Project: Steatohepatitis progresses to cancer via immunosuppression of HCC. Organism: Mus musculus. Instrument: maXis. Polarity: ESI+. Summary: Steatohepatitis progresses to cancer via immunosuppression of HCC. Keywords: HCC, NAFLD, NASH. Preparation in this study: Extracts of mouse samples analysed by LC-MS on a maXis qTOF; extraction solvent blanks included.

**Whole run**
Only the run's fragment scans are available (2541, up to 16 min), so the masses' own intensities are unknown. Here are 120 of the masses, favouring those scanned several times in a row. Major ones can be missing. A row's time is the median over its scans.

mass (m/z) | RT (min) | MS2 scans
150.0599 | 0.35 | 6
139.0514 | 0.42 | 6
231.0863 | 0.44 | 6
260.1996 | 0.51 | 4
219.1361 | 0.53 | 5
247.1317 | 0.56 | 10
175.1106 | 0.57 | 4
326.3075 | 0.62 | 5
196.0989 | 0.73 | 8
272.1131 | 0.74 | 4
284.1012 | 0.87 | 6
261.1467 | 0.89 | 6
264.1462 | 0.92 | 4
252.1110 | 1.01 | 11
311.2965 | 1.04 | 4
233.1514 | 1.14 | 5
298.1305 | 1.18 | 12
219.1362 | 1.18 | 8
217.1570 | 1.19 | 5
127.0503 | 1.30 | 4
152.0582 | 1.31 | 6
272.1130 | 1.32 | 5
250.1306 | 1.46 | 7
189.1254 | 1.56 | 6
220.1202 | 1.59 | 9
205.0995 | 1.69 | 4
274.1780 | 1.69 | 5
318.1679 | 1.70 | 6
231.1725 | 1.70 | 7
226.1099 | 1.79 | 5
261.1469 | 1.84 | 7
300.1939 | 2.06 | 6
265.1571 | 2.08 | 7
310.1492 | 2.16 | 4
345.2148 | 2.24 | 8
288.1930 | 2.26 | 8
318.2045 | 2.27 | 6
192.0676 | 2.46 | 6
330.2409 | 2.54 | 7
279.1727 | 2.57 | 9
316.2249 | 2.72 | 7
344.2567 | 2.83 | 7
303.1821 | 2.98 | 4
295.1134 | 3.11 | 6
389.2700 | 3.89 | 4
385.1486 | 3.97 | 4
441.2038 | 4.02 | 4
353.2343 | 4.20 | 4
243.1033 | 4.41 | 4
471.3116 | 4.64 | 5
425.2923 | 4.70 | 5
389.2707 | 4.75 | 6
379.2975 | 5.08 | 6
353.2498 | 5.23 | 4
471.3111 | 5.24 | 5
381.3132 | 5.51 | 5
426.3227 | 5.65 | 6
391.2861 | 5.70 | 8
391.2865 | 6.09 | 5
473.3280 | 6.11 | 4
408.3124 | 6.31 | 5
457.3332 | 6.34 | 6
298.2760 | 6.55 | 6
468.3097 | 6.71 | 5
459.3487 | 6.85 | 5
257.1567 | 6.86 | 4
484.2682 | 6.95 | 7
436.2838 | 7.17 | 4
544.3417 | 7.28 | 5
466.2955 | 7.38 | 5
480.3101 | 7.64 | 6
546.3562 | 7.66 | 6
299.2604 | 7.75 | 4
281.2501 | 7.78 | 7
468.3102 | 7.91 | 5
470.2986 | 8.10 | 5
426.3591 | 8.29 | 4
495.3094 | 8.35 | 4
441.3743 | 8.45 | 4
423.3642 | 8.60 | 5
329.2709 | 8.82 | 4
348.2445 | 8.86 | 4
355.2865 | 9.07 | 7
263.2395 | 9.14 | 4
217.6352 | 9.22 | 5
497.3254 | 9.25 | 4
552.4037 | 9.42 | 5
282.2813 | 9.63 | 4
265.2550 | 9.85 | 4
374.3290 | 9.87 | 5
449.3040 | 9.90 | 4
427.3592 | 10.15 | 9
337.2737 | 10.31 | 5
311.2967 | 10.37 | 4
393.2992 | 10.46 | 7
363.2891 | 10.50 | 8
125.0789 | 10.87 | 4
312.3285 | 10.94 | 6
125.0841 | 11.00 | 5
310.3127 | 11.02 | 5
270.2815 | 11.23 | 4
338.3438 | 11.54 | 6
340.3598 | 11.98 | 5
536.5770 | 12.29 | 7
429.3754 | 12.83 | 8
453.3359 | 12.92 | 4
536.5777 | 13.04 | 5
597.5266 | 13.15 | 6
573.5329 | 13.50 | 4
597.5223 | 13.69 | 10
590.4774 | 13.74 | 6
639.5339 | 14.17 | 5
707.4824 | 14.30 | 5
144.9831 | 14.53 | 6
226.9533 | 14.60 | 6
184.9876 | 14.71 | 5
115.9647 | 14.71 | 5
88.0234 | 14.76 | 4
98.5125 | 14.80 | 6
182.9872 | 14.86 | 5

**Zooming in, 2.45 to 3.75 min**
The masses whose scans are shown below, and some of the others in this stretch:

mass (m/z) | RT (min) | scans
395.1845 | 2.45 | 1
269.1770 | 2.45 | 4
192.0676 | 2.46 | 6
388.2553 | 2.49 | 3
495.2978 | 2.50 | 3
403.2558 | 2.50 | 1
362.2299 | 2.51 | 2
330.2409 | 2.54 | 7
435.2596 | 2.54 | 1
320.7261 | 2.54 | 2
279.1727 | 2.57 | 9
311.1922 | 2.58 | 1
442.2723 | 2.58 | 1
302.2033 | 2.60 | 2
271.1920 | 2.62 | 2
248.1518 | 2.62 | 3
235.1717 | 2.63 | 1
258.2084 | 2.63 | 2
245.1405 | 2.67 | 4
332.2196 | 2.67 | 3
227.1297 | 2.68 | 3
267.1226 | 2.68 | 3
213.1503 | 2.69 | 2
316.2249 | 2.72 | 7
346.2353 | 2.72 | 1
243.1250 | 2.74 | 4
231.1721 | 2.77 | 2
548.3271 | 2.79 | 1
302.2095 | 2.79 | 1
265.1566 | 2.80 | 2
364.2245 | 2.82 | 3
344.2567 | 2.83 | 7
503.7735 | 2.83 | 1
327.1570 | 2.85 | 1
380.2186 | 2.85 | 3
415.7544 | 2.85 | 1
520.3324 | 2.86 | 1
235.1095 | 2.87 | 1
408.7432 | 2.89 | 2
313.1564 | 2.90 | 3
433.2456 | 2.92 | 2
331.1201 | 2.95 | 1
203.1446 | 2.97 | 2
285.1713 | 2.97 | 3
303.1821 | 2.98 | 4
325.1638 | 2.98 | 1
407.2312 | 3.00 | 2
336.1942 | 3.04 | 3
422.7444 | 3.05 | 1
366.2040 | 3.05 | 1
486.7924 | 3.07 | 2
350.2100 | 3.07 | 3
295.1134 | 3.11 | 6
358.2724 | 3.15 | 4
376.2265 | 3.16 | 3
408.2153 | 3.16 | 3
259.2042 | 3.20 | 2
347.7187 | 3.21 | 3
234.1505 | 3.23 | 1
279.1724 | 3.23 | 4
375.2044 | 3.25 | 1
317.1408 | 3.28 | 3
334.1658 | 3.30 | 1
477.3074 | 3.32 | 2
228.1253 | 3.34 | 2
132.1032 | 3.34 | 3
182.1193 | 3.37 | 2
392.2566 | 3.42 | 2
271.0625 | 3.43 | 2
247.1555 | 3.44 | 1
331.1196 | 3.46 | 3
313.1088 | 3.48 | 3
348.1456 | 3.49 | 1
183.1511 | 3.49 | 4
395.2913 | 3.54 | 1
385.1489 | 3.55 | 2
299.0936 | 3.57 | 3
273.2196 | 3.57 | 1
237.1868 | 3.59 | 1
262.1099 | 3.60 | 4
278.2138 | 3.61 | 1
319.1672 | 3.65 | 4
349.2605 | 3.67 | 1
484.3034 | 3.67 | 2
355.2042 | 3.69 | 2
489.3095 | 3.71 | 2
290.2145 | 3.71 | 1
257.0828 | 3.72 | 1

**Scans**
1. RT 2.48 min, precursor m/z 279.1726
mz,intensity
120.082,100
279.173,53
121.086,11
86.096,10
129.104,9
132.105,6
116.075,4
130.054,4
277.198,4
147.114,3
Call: [M+H]+ of C15H22N2O3; a weak lead is H-Phe-Leu-OH, CC(C)CC(NC(=O)C(N)Cc1ccccc1)C(=O)O or something close to it. Estimated probability 0.52. Class: Carboxylic acids and derivatives.
Peak formulas, by exact mass: 86.096 = C5H12N+; 120.082 = C8H10N+; 129.104 = C6H13N2O+; 279.173 = precursor

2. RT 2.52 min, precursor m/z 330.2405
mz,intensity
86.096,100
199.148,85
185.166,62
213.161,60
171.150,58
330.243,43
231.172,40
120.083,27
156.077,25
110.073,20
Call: Ion C16H32N3O4+, likely [M+H]+ of C16H31N3O4; structure open. Estimated probability 0.92.
Chance of each structure for C16H31N3O4 [M+H]+: Leu-Val-Val, CC(C)CC(N)C(=O)NC(C(=O)NC(C(=O)O)C(C)C)C(C)C: 8%; Ile-Val-Val, CCC(C)C(N)C(=O)NC(C(=O)NC(C(=O)O)C(C)C)C(C)C: 4%; other: 88%
Peak formulas, by exact mass: 86.096 = C5H12N+; 120.083 = C8H10N+; 156.077 = C6H10N3O2+; 171.150 = C9H19N2O+; 185.166 = C10H21N2O+; 199.148 = C15H19+; 213.161 = C11H21N2O2+; 231.172 = C11H23N2O3+ (C5H9NO lost); 330.243 = precursor

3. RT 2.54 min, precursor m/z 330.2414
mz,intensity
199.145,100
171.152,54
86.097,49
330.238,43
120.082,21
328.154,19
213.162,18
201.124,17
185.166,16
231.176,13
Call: Ion C16H32N3O4+, likely [M+H]+ of C16H31N3O4; structure open. Estimated probability 0.93.
Chance of each structure for C16H31N3O4 [M+H]+: Val-Val-Ile, CCC(C)C(NC(=O)C(NC(=O)C(N)C(C)C)C(C)C)C(=O)O: 15%; Val-Val-Leu, CC(C)CC(NC(=O)C(NC(=O)C(N)C(C)C)C(C)C)C(=O)O: 12%; other: 73%
Peak formulas, by exact mass: 86.097 = C5H12N+; 120.082 = C8H10N+; 171.152 = C9H19N2O+; 185.166 = C10H21N2O+; 199.145 = C10H19N2O2+; 201.124 = C9H17N2O3+; 213.162 = C11H21N2O2+; 330.238 = precursor

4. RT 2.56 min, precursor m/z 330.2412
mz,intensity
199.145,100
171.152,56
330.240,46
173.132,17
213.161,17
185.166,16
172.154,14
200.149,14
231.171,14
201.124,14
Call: Ion C16H32N3O4+, likely [M+H]+ of C16H31N3O4; structure open. Estimated probability 0.97.
Chance of each structure for C16H31N3O4 [M+H]+: Val-Val-Ile, CCC(C)C(NC(=O)C(NC(=O)C(N)C(C)C)C(C)C)C(=O)O: 16%; Val-Val-Leu, CC(C)CC(NC(=O)C(NC(=O)C(N)C(C)C)C(C)C)C(=O)O: 12%; other: 72%
Peak formulas, by exact mass: 171.152 = C9H19N2O+; 173.132 = C13H17+; 185.166 = C10H21N2O+; 199.145 = C10H19N2O2+; 201.124 = C9H17N2O3+; 213.161 = C11H21N2O2+; 231.171 = C11H23N2O3+ (C5H9NO lost); 330.240 = precursor

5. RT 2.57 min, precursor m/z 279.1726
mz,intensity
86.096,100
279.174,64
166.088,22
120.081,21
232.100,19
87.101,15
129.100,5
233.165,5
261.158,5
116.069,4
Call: Ion C15H23N2O3+, likely [M+H]+ of C15H22N2O3; structure open. Estimated probability 0.95. Class: Carboxylic acids and derivatives.
Chance of each structure for C15H22N2O3 [M+H]+: H-Leu-Phe-OH, CC(C)CC(N)C(=O)NC(Cc1ccccc1)C(=O)O: 15%; H-Ile-Phe, CCC(C)C(N)C(=O)NC(Cc1ccccc1)C(=O)O: 6%; other: 79%
Peak formulas, by exact mass: 86.096 = C5H12N+; 120.081 = C8H10N+; 166.088 = C9H12NO2+; 233.165 = C14H21N2O+ (CH2O2 lost); 261.158 = C15H21N2O2+ (H2O lost); 279.174 = precursor

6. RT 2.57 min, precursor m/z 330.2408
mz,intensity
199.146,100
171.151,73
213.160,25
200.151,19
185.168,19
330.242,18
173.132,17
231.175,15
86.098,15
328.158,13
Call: Ion C16H32N3O4+, likely [M+H]+ of C16H31N3O4; structure open. Estimated probability 0.96.
Chance of each structure for C16H31N3O4 [M+H]+: Val-Val-Ile, CCC(C)C(NC(=O)C(NC(=O)C(N)C(C)C)C(C)C)C(=O)O: 16%; Val-Val-Leu, CC(C)CC(NC(=O)C(NC(=O)C(N)C(C)C)C(C)C)C(=O)O: 12%; other: 72%
Peak formulas, by exact mass: 86.098 = C5H12N+; 171.151 = C9H19N2O+; 173.132 = C13H17+; 199.146 = C10H19N2O2+; 213.160 = C11H21N2O2+; 330.242 = precursor

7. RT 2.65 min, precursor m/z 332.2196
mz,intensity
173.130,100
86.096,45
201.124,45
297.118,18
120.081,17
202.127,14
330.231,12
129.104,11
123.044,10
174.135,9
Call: Ion C15H30N3O5+, likely [M+H]+ of C15H29N3O5; structure open. Estimated probability 0.93. Class: Carboxylic acids and derivatives.
Chance of each structure for C15H29N3O5 [M+H]+: Ser-Leu-Leu, CC(C)CC(NC(=O)C(CC(C)C)NC(=O)C(N)CO)C(=O)O: 23%; Ser-Leu-Ile, CCC(C)C(NC(=O)C(CC(C)C)NC(=O)C(N)CO)C(=O)O: 9%; Ser-Ile-Leu, CCC(C)C(NC(=O)C(N)CO)C(=O)NC(CC(C)C)C(=O)O: 7%; Ser-Ile-Ile, CCC(C)C(NC(=O)C(NC(=O)C(N)CO)C(C)CC)C(=O)O: 5%; other: 56%
Peak formulas, by exact mass: 86.096 = C5H12N+; 120.081 = C8H10N+; 123.044 = C7H7O2+; 129.104 = C6H13N2O+; 173.130 = C8H17N2O2+; 201.124 = C9H17N2O3+

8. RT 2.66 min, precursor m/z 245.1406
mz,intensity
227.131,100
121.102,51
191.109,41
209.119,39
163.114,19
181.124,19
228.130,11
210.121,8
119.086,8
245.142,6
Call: Ion C12H21O5+, likely [M+H]+ of C12H20O5; structure open. Estimated probability 0.95.
Peak formulas, by exact mass: 119.086 = C9H11+; 121.102 = C9H13+; 163.114 = C11H15O+; 181.124 = C11H17O2+ (CH2O2 + H2O lost); 191.109 = C12H15O2+ (3 H2O lost); 209.119 = C12H17O3+ (2 H2O lost); 227.131 = C12H19O4+ (H2O lost); 245.142 = precursor

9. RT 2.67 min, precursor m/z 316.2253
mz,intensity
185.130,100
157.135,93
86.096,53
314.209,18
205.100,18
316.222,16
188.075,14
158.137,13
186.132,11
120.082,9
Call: Ion C15H30N3O4+, likely [M+H]+ of C15H29N3O4; structure open. Estimated probability 0.94.
Chance of each structure for C15H29N3O4 [M+H]+: Ala-Leu-Leu, CC(C)CC(NC(=O)C(CC(C)C)NC(=O)C(C)N)C(=O)O: 6%; Ala-Ile-Ile, CCC(C)C(NC(=O)C(NC(=O)C(C)N)C(C)CC)C(=O)O: 4%; Ala-Leu-Ile, CCC(C)C(NC(=O)C(CC(C)C)NC(=O)C(C)N)C(=O)O: 3%; Ala-Ile-Leu, CCC(C)C(NC(=O)C(C)N)C(=O)NC(CC(C)C)C(=O)O: 3%; other: 84%
Peak formulas, by exact mass: 86.096 = C5H12N+; 120.082 = C8H10N+; 157.135 = C8H17N2O+; 185.130 = C9H17N2O2+; 316.222 = precursor

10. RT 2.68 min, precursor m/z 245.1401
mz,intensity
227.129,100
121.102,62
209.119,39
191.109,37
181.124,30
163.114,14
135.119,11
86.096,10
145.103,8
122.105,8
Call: Ion C12H21O5+, likely [M+H]+ of C12H20O5; structure open. Estimated probability 0.96.
Peak formulas, by exact mass: 121.102 = C9H13+; 135.119 = C10H15+; 145.103 = C11H13+; 163.114 = C11H15O+; 181.124 = C11H17O2+ (CH2O2 + H2O lost); 191.109 = C12H15O2+ (3 H2O lost); 209.119 = C12H17O3+ (2 H2O lost); 227.129 = C12H19O4+ (H2O lost)

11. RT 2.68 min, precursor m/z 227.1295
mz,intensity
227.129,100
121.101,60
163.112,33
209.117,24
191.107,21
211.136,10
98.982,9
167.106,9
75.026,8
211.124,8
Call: Elutes with scan 8, and the two masses fit one molecule, C12H20O5, as [M+H]+ there and [M+H-H2O]+ here. The ion is then C12H19O4+.
Peak formulas, by exact mass: 121.101 = C9H13+; 163.112 = C11H15O+ (CH2O2 + H2O lost); 167.106 = C10H15O2+ (C2H4O2 lost); 191.107 = C12H15O2+ (2 H2O lost); 209.117 = C12H17O3+ (H2O lost); 227.129 = precursor

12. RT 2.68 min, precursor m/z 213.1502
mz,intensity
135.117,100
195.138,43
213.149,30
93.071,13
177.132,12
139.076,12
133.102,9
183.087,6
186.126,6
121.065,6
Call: Ion C12H21O3+, likely [M+H]+ of C12H20O3; structure open. Estimated probability 0.92.
Chance of each structure for C12H20O3 [M+H]+: cucurbic acid, CCC=CCC1C(O)CCC1CC(=O)O: 26%; other: 74%
Peak formulas, by exact mass: 93.071 = C7H9+; 133.102 = C10H13+; 135.117 = C10H15+ (C2H6O3 lost); 139.076 = C8H11O2+ (C4H10O lost); 195.138 = C12H19O2+ (H2O lost); 213.149 = precursor

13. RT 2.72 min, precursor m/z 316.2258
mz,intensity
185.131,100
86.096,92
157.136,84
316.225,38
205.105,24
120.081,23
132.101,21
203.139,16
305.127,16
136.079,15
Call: Ion C15H30N3O4+, likely [M+H]+ of C15H29N3O4; structure open. Estimated probability 0.94.
Chance of each structure for C15H29N3O4 [M+H]+: Ala-Leu-Leu, CC(C)CC(NC(=O)C(CC(C)C)NC(=O)C(C)N)C(=O)O: 6%; Ala-Ile-Ile, CCC(C)C(NC(=O)C(NC(=O)C(C)N)C(C)CC)C(=O)O: 4%; Ala-Leu-Ile, CCC(C)C(NC(=O)C(CC(C)C)NC(=O)C(C)N)C(=O)O: 3%; Ala-Ile-Leu, CCC(C)C(NC(=O)C(C)N)C(=O)NC(CC(C)C)C(=O)O: 3%; other: 84%
Peak formulas, by exact mass: 86.096 = C5H12N+; 120.081 = C8H10N+; 132.101 = C6H14NO2+; 157.136 = C8H17N2O+; 185.131 = C9H17N2O2+; 203.139 = C9H19N2O3+; 316.225 = precursor

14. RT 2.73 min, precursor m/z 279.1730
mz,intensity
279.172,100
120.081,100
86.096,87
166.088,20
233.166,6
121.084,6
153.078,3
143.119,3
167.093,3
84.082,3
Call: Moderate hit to H-Leu-Phe-OH, CC(C)CC(N)C(=O)NC(Cc1ccccc1)C(=O)O; C15H22N2O3 as [M+H]+. The formula is firmer than the structure. The isomer H-Phe-Leu-OH (CC(C)CC(NC(=O)C(N)Cc1ccccc1)C(=O)O) fits about as well. Belongs to Organic acids and derivatives > Carboxylic acids and derivatives.
Peak formulas, by exact mass: 84.082 = C5H10N+; 86.096 = C5H12N+; 120.081 = C8H10N+; 166.088 = C9H12NO2+; 279.172 = precursor

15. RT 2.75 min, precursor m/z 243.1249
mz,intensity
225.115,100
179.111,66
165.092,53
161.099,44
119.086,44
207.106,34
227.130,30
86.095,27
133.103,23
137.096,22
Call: Losses from the precursor: H2O to 225.115. Small ions: 86.095 C5H12N+. Possible markers: 86.095 (leucine or isoleucine immonium). No confident formula. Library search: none.

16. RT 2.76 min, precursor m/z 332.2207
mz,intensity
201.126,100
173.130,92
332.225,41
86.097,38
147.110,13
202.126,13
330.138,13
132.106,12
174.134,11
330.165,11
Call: Ion C15H30N3O5+, likely [M+H]+ of C15H29N3O5; structure open. Estimated probability 0.94. Class: Carboxylic acids and derivatives.
Chance of each structure for C15H29N3O5 [M+H]+: Ser-Leu-Leu, CC(C)CC(NC(=O)C(CC(C)C)NC(=O)C(N)CO)C(=O)O: 23%; Ser-Leu-Ile, CCC(C)C(NC(=O)C(CC(C)C)NC(=O)C(N)CO)C(=O)O: 9%; Ser-Ile-Leu, CCC(C)C(NC(=O)C(N)CO)C(=O)NC(CC(C)C)C(=O)O: 7%; Ser-Ile-Ile, CCC(C)C(NC(=O)C(NC(=O)C(N)CO)C(C)CC)C(=O)O: 5%; other: 56%
Peak formulas, by exact mass: 86.097 = C5H12N+; 173.130 = C8H17N2O2+; 201.126 = C9H17N2O3+; 202.126 = C13H16NO+

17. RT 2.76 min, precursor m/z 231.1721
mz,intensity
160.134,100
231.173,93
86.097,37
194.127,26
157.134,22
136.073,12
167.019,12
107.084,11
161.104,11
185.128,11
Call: Ion C11H23N2O3+, likely [M+H]+ of C11H22N2O3; structure open. Estimated probability 0.86. Class: Carboxylic acids and derivatives.
Peak formulas, by exact mass: 86.097 = C5H12N+; 107.084 = C8H11+; 157.134 = C8H17N2O+ (C3H6O2 lost); 160.134 = C8H18NO2+ (C3H5NO lost); 185.128 = C9H17N2O2+ (C2H6O lost); 231.173 = precursor

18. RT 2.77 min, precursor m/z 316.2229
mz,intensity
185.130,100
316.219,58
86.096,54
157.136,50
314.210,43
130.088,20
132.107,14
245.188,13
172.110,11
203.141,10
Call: Small ions: 157.136 C8H17N2O+, 86.096 C5H12N+. Possible markers: 86.096 (leucine or isoleucine immonium). Tentative formulas, best first: C15H30N3O4+ 0.19. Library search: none.

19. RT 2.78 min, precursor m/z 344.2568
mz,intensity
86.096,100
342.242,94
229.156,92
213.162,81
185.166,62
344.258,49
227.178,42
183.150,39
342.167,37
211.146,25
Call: Ion C17H34N3O4+, likely [M+H]+ of C17H33N3O4; structure open. Estimated probability 0.97.
Peak formulas, by exact mass: 86.096 = C5H12N+; 183.150 = C10H19N2O+; 185.166 = C10H21N2O+; 211.146 = C11H19N2O2+; 213.162 = C11H21N2O2+; 227.178 = C12H23N2O2+; 229.156 = C11H21N2O3+; 344.258 = precursor

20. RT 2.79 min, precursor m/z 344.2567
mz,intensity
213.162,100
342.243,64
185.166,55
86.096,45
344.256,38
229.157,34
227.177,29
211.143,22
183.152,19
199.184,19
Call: Ion C17H34N3O4+, likely [M+H]+ of C17H33N3O4; structure open. Estimated probability 0.98.
Peak formulas, by exact mass: 86.096 = C5H12N+; 183.152 = C10H19N2O+; 185.166 = C10H21N2O+; 199.184 = C11H23N2O+; 211.143 = C11H19N2O2+; 213.162 = C11H21N2O2+; 227.177 = C12H23N2O2+; 229.157 = C11H21N2O3+; 344.256 = precursor

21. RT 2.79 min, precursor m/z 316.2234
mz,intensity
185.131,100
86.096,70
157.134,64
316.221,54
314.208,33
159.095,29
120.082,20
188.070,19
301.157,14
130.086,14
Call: Ion C15H30N3O4+, likely [M+H]+ of C15H29N3O4; structure open. Estimated probability 0.94.
Chance of each structure for C15H29N3O4 [M+H]+: Ala-Leu-Leu, CC(C)CC(NC(=O)C(CC(C)C)NC(=O)C(C)N)C(=O)O: 6%; Ala-Ile-Ile, CCC(C)C(NC(=O)C(NC(=O)C(C)N)C(C)CC)C(=O)O: 4%; Ala-Leu-Ile, CCC(C)C(NC(=O)C(CC(C)C)NC(=O)C(C)N)C(=O)O: 3%; Ala-Ile-Leu, CCC(C)C(NC(=O)C(C)N)C(=O)NC(CC(C)C)C(=O)O: 3%; other: 84%
Peak formulas, by exact mass: 86.096 = C5H12N+; 120.082 = C8H10N+; 130.086 = C6H12NO2+; 157.134 = C8H17N2O+; 185.131 = C9H17N2O2+; 316.221 = precursor

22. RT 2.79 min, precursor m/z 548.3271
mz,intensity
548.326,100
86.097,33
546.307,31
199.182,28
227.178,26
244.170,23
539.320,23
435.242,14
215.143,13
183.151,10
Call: Small ions: 86.097 C5H12N+. Possible markers: 86.097 (leucine or isoleucine immonium). No confident formula. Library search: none.

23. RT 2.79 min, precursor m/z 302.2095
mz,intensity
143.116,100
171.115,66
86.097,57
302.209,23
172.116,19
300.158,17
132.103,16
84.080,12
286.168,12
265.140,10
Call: Ion formula probably C14H28N3O4+. A better scan would help confirm this. Estimated probability 0.75.
Chance of each structure for C14H27N3O4 [M+H]+: Gly-Leu-Leu, CC(C)CC(NC(=O)C(CC(C)C)NC(=O)CN)C(=O)O: 13%; Gly-Ile-Leu, CCC(C)C(NC(=O)CN)C(=O)NC(CC(C)C)C(=O)O: 7%; Gly-Leu-Ile, CCC(C)C(NC(=O)C(CC(C)C)NC(=O)CN)C(=O)O: 5%; Gly-Ile-Ile, CCC(C)C(NC(=O)C(NC(=O)CN)C(C)CC)C(=O)O: 4%; CC(C)CC(N)C(=O)NCC(=O)NC(CC(C)C)C(=O)O: 4%; other: 67%
Peak formulas, by exact mass: 84.080 = C5H10N+; 86.097 = C5H12N+; 132.103 = C6H14NO2+; 171.115 = C8H15N2O2+; 302.209 = precursor

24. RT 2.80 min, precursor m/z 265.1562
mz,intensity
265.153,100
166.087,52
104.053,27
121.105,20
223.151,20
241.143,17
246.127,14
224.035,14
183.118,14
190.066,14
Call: Ion formula probably C14H21N2O3+. A better scan would help confirm this.

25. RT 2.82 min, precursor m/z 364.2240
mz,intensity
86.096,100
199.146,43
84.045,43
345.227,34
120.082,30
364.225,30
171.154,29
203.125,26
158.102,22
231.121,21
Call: Ion C19H30N3O4+, likely [M+H]+ of C19H29N3O4; structure open. Estimated probability 0.83.
Peak formulas, by exact mass: 84.045 = C4H6NO+; 86.096 = C5H12N+; 120.082 = C8H10N+; 199.146 = C10H19N2O2+; 364.225 = precursor

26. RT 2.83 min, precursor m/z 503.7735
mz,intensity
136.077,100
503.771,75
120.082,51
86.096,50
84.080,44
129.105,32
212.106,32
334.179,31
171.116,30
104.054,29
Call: Small ions: 86.096 C5H12N+, 84.080 C5H10N+. Possible markers: 86.096 (leucine or isoleucine immonium), 84.080 (lysine or pipecolate immonium). No confident formula. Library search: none.

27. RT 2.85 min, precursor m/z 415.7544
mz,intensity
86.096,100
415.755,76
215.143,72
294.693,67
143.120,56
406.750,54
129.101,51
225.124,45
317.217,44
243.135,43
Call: Small ions: 86.096 C5H12N+. Possible markers: 86.096 (leucine or isoleucine immonium). No confident formula. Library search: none.

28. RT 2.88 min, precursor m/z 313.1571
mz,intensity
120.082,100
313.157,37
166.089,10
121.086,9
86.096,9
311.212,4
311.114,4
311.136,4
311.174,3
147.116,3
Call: Phe-Phe, NC(Cc1ccccc1)C(=O)NC(Cc1ccccc1)C(=O)O or a close isomer (C18H20N2O3, [M+H]+). Estimated probability 0.91. Class: Carboxylic acids and derivatives.
Peak formulas, by exact mass: 86.096 = C5H12N+; 120.082 = C8H10N+; 313.157 = precursor

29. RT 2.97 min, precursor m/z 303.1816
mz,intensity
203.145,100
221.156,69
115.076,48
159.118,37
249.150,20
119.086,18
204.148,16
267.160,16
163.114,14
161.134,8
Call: Ion C15H27O6+, likely [M+H]+ of C15H26O6; structure open. Estimated probability 0.72.
Peak formulas, by exact mass: 115.076 = C6H11O2+; 119.086 = C9H11+; 159.118 = C12H15+; 161.134 = C12H17+; 163.114 = C11H15O+; 203.145 = C14H19O+; 221.156 = C14H21O2+; 249.150 = C15H21O3+ (3 H2O lost); 267.160 = C15H23O4+ (2 H2O lost)

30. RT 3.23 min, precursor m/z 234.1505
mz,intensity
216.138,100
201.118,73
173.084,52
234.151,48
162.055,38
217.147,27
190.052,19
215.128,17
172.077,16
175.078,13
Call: Composition C14H20NO2+; not identified further. Estimated probability 0.98.
Peak formulas, by exact mass: 162.055 = C9H8NO2+ (C5H12 lost); 172.077 = C11H10NO+; 175.078 = C11H11O2+ (C3H9N lost); 216.138 = C14H18NO+ (H2O lost); 234.151 = precursor

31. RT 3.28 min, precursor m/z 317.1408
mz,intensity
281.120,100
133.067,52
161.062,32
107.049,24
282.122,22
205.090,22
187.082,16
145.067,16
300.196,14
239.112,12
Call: Ion C18H21O5+, likely [M+H]+ of C18H20O5; structure open. Estimated probability 0.95.
Peak formulas, by exact mass: 107.049 = C7H7O+; 133.067 = C9H9O+; 145.067 = C10H9O+; 161.062 = C10H9O2+; 281.120 = C18H17O3+ (2 H2O lost)

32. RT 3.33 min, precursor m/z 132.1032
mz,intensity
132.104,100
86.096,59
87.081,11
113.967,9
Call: Ion C6H14NO2+, likely [M+H]+ of C6H13NO2; structure open. Estimated probability 0.97.
Peak formulas, by exact mass: 86.096 = C5H12N+ (CH2O2 lost); 87.081 = C5H11O+ (CH3NO lost); 132.104 = precursor

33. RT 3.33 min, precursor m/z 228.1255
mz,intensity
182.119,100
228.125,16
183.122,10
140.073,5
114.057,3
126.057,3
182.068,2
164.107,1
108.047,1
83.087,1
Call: Ion C11H18NO4+, likely [M+H]+ of C11H17NO4; structure open. Estimated probability 0.97. Class: Carboxylic acids and derivatives.
Chance of each structure for C11H17NO4 [M+H]+: 2-(2,6-dioxopiperidin-1-yl)-4-methylpentanoic acid, CC(C)CC(C(=O)O)N1C(=O)CCCC1=O: 14%; 2-(2,6-dioxopiperidin-1-yl)-3-methylpentanoic acid, CCC(C)C(C(=O)O)N1C(=O)CCCC1=O: 14%; 2-(2,6-dioxopiperidin-1-yl)hexanoic acid, CCCCC(C(=O)O)N1C(=O)CCCC1=O: 8%; other: 64%
Peak formulas, by exact mass: 140.073 = C7H10NO2+ (C4H8O2 lost); 182.119 = C10H16NO2+ (CH2O2 lost); 228.125 = precursor

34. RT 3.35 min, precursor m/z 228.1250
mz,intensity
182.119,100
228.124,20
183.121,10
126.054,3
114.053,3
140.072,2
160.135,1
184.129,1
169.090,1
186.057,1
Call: Ion C11H18NO4+, likely [M+H]+ of C11H17NO4; structure open. Estimated probability 0.97. Class: Carboxylic acids and derivatives.
Chance of each structure for C11H17NO4 [M+H]+: 2-(2,6-dioxopiperidin-1-yl)-4-methylpentanoic acid, CC(C)CC(C(=O)O)N1C(=O)CCCC1=O: 14%; 2-(2,6-dioxopiperidin-1-yl)-3-methylpentanoic acid, CCC(C)C(C(=O)O)N1C(=O)CCCC1=O: 14%; 2-(2,6-dioxopiperidin-1-yl)hexanoic acid, CCCCC(C(=O)O)N1C(=O)CCCC1=O: 8%; other: 64%
Peak formulas, by exact mass: 182.119 = C10H16NO2+ (CH2O2 lost); 228.124 = precursor

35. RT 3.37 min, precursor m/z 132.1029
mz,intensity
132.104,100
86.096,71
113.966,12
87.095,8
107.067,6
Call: Ion C6H14NO2+, likely [M+H]+ of C6H13NO2; structure open. Estimated probability 0.95. Class: Carboxylic acids and derivatives.
Peak formulas, by exact mass: 86.096 = C5H12N+ (CH2O2 lost); 132.104 = precursor

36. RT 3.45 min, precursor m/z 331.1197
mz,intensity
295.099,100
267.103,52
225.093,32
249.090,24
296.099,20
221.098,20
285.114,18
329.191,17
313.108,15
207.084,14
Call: Ion C18H19O6+, likely [M+H]+ of C18H18O6; structure open. Estimated probability 0.92.
Chance of each structure for C18H18O6 [M+H]+: O=C(O)CCc1ccc(O)c(-c2cc(CCC(=O)O)ccc2O)c1: 16%; C=C(Cc1cccc(CC(=C)C(=O)O)c1CC(=C)C(=O)O)C(=O)O: 9%; O=C(O)CCCC1=C(CCCC(=O)O)C(=O)c2ccccc2C1=O: 6%; 2,2-bis(3-hydroxyphenyl)hexanedioic acid, O=C(O)CCCC(C(=O)O)(c1cccc(O)c1)c1cccc(O)c1: 4%; other: 65%
Peak formulas, by exact mass: 207.084 = C15H11O+; 221.098 = C16H13O+; 225.093 = C15H13O2+; 249.090 = C17H13O2+; 267.103 = C17H15O3+ (CH2O2 + H2O lost); 285.114 = C17H17O4+ (CH2O2 lost); 295.099 = C18H15O4+ (2 H2O lost); 313.108 = C18H17O5+ (H2O lost)

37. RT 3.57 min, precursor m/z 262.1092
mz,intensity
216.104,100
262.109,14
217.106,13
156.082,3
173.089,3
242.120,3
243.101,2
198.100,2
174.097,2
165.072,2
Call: Ion C14H16NO4+, likely [M+H]+ of C14H15NO4; structure open. Estimated probability 0.93.
Peak formulas, by exact mass: 216.104 = C13H14NO2+ (CH2O2 lost); 262.109 = precursor

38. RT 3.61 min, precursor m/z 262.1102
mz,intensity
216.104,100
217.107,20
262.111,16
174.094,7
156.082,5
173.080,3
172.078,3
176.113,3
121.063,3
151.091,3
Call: Ion C14H16NO4+, likely [M+H]+ of C14H15NO4; structure open. Estimated probability 0.92.
Peak formulas, by exact mass: 156.082 = C11H10N+; 174.094 = C11H12NO+ (C3H4O3 lost); 216.104 = C13H14NO2+ (CH2O2 lost); 262.111 = precursor

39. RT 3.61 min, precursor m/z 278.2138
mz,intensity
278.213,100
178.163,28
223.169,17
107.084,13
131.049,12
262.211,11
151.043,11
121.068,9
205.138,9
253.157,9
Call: No confident formula. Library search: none.

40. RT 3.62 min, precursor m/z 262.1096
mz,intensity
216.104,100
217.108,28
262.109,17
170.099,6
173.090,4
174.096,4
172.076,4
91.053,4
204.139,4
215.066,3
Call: Ion C14H16NO4+, likely [M+H]+ of C14H15NO4; structure open. Estimated probability 0.92.
Peak formulas, by exact mass: 170.099 = C12H12N+ (C2H4O4 lost); 216.104 = C13H14NO2+ (CH2O2 lost); 262.109 = precursor

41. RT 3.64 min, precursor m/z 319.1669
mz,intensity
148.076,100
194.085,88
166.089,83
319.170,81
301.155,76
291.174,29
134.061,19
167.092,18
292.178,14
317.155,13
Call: Ion C17H23N2O4+, likely [M+H]+ of C17H22N2O4; structure open. Estimated probability 0.92.
Peak formulas, by exact mass: 134.061 = C8H8NO+; 148.076 = C9H10NO+; 166.089 = C9H12NO2+; 291.174 = C16H23N2O3+ (CO lost); 301.155 = C17H21N2O3+ (H2O lost); 319.170 = precursor

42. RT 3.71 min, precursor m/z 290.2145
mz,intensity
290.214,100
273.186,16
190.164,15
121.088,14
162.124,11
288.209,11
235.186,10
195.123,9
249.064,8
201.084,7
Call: Ion formula probably C18H28NO2+.

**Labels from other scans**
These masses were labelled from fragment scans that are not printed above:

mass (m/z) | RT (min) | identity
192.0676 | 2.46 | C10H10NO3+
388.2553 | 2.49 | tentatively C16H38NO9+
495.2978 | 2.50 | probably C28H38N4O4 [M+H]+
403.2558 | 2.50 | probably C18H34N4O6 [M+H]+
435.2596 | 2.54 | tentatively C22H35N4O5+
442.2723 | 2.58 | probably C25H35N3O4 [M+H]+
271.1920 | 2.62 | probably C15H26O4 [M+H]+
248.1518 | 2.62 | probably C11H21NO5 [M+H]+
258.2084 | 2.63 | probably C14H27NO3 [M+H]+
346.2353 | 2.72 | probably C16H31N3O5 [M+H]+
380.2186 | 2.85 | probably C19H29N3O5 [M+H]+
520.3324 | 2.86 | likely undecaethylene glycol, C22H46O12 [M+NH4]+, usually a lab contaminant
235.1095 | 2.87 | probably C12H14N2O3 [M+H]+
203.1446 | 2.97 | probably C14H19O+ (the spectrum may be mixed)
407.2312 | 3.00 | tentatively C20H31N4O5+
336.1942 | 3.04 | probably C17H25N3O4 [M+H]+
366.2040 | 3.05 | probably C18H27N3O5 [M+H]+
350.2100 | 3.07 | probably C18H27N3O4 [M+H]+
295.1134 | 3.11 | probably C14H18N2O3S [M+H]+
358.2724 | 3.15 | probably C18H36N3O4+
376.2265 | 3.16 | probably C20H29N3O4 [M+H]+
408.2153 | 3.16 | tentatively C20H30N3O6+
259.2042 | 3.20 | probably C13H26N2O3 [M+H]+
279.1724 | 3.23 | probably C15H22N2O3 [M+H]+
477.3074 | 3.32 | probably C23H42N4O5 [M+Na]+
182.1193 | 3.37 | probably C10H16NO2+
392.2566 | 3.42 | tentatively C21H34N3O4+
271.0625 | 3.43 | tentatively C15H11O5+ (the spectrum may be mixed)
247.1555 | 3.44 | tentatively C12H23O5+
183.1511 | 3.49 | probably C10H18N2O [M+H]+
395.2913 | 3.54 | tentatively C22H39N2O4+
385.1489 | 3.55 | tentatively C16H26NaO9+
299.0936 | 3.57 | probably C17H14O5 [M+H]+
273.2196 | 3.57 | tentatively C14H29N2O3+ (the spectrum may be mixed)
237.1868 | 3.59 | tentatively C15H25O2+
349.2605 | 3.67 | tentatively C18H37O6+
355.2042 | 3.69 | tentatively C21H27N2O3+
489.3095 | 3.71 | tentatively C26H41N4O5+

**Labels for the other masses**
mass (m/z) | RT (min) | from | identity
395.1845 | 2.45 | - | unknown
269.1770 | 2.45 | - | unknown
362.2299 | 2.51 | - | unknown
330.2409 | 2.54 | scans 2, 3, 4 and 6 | probably C16H31N3O4 [M+H]+
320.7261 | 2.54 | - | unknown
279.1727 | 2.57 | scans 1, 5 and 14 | tentatively H-Phe-Leu-OH or an isomer, C15H22N2O3 [M+H]+
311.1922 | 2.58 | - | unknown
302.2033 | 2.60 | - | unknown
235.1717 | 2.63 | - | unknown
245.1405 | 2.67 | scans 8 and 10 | probably C12H20O5 [M+H]+
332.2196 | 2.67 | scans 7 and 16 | probably C15H29N3O5 [M+H]+
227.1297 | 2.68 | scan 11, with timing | probably [M+H-H2O]+ of the molecule that gives 245.1405 (C12H20O5)
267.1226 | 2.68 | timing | probably [M+Na]+ of the molecule that gives 245.1405 (C12H20O5)
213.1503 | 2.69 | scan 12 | probably C12H20O3 [M+H]+
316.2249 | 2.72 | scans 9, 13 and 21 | probably C15H29N3O4 [M+H]+
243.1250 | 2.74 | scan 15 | unknown
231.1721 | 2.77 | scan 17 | probably C11H22N2O3 [M+H]+
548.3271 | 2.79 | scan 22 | unknown
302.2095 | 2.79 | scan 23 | tentatively C14H28N3O4+
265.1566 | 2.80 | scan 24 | tentatively C14H21N2O3+
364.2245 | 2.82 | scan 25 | probably C19H29N3O4 [M+H]+
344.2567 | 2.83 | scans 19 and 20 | probably C17H33N3O4 [M+H]+
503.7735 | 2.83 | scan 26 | unknown
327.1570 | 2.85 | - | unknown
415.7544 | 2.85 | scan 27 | unknown
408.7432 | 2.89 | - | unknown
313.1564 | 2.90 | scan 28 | Phe-Phe or an isomer, C18H20N2O3 [M+H]+
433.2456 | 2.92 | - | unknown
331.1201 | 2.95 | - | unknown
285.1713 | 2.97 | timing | probably [M+H-H2O]+ of the molecule that gives 303.1821 (C15H26O6)
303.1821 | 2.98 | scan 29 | probably C15H26O6 [M+H]+
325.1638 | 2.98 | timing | probably [M+Na]+ of the molecule that gives 303.1821 (C15H26O6)
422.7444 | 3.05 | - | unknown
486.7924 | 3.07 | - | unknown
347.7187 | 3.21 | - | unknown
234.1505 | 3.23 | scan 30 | C14H20NO2+
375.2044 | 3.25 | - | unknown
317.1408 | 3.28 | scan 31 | probably C18H20O5 [M+H]+
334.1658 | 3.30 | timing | probably [M+NH4]+ of the molecule that gives 317.1408 (C18H20O5)
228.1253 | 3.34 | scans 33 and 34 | probably C11H17NO4 [M+H]+
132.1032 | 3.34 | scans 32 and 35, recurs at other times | probably C6H13NO2 [M+H]+ (perhaps background, or a peak's tail)
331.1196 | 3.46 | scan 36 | probably C18H18O6 [M+H]+
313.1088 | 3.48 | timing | probably [M+H-H2O]+ of the molecule that gives 331.1196 (C18H18O6)
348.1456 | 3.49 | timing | probably [M+NH4]+ of the molecule that gives 331.1196 (C18H18O6)
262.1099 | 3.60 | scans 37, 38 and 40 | probably C14H15NO4 [M+H]+
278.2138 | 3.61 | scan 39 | unknown
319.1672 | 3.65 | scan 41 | probably C17H22N2O4 [M+H]+
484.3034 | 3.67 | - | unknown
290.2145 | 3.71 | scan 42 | tentatively C18H28NO2+
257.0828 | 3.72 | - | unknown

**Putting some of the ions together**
- At 2.67 min, 3 masses probably come from one molecule, C12H20O5: 245.1405 [M+H]+, 267.1226 [M+Na]+ and 227.1297 [M+H-H2O]+.
- At 2.98 min, 3 masses probably come from one molecule, C15H26O6: 303.1821 [M+H]+, 325.1638 [M+Na]+ and 285.1713 [M+H-H2O]+.
- At 3.28 min, 2 masses probably come from one molecule, C18H20O5: 317.1408 [M+H]+ and 334.1658 [M+NH4]+.
- At 3.46 min, 3 masses probably come from one molecule, C18H18O6: 331.1196 [M+H]+, 348.1456 [M+NH4]+ and 313.1088 [M+H-H2O]+.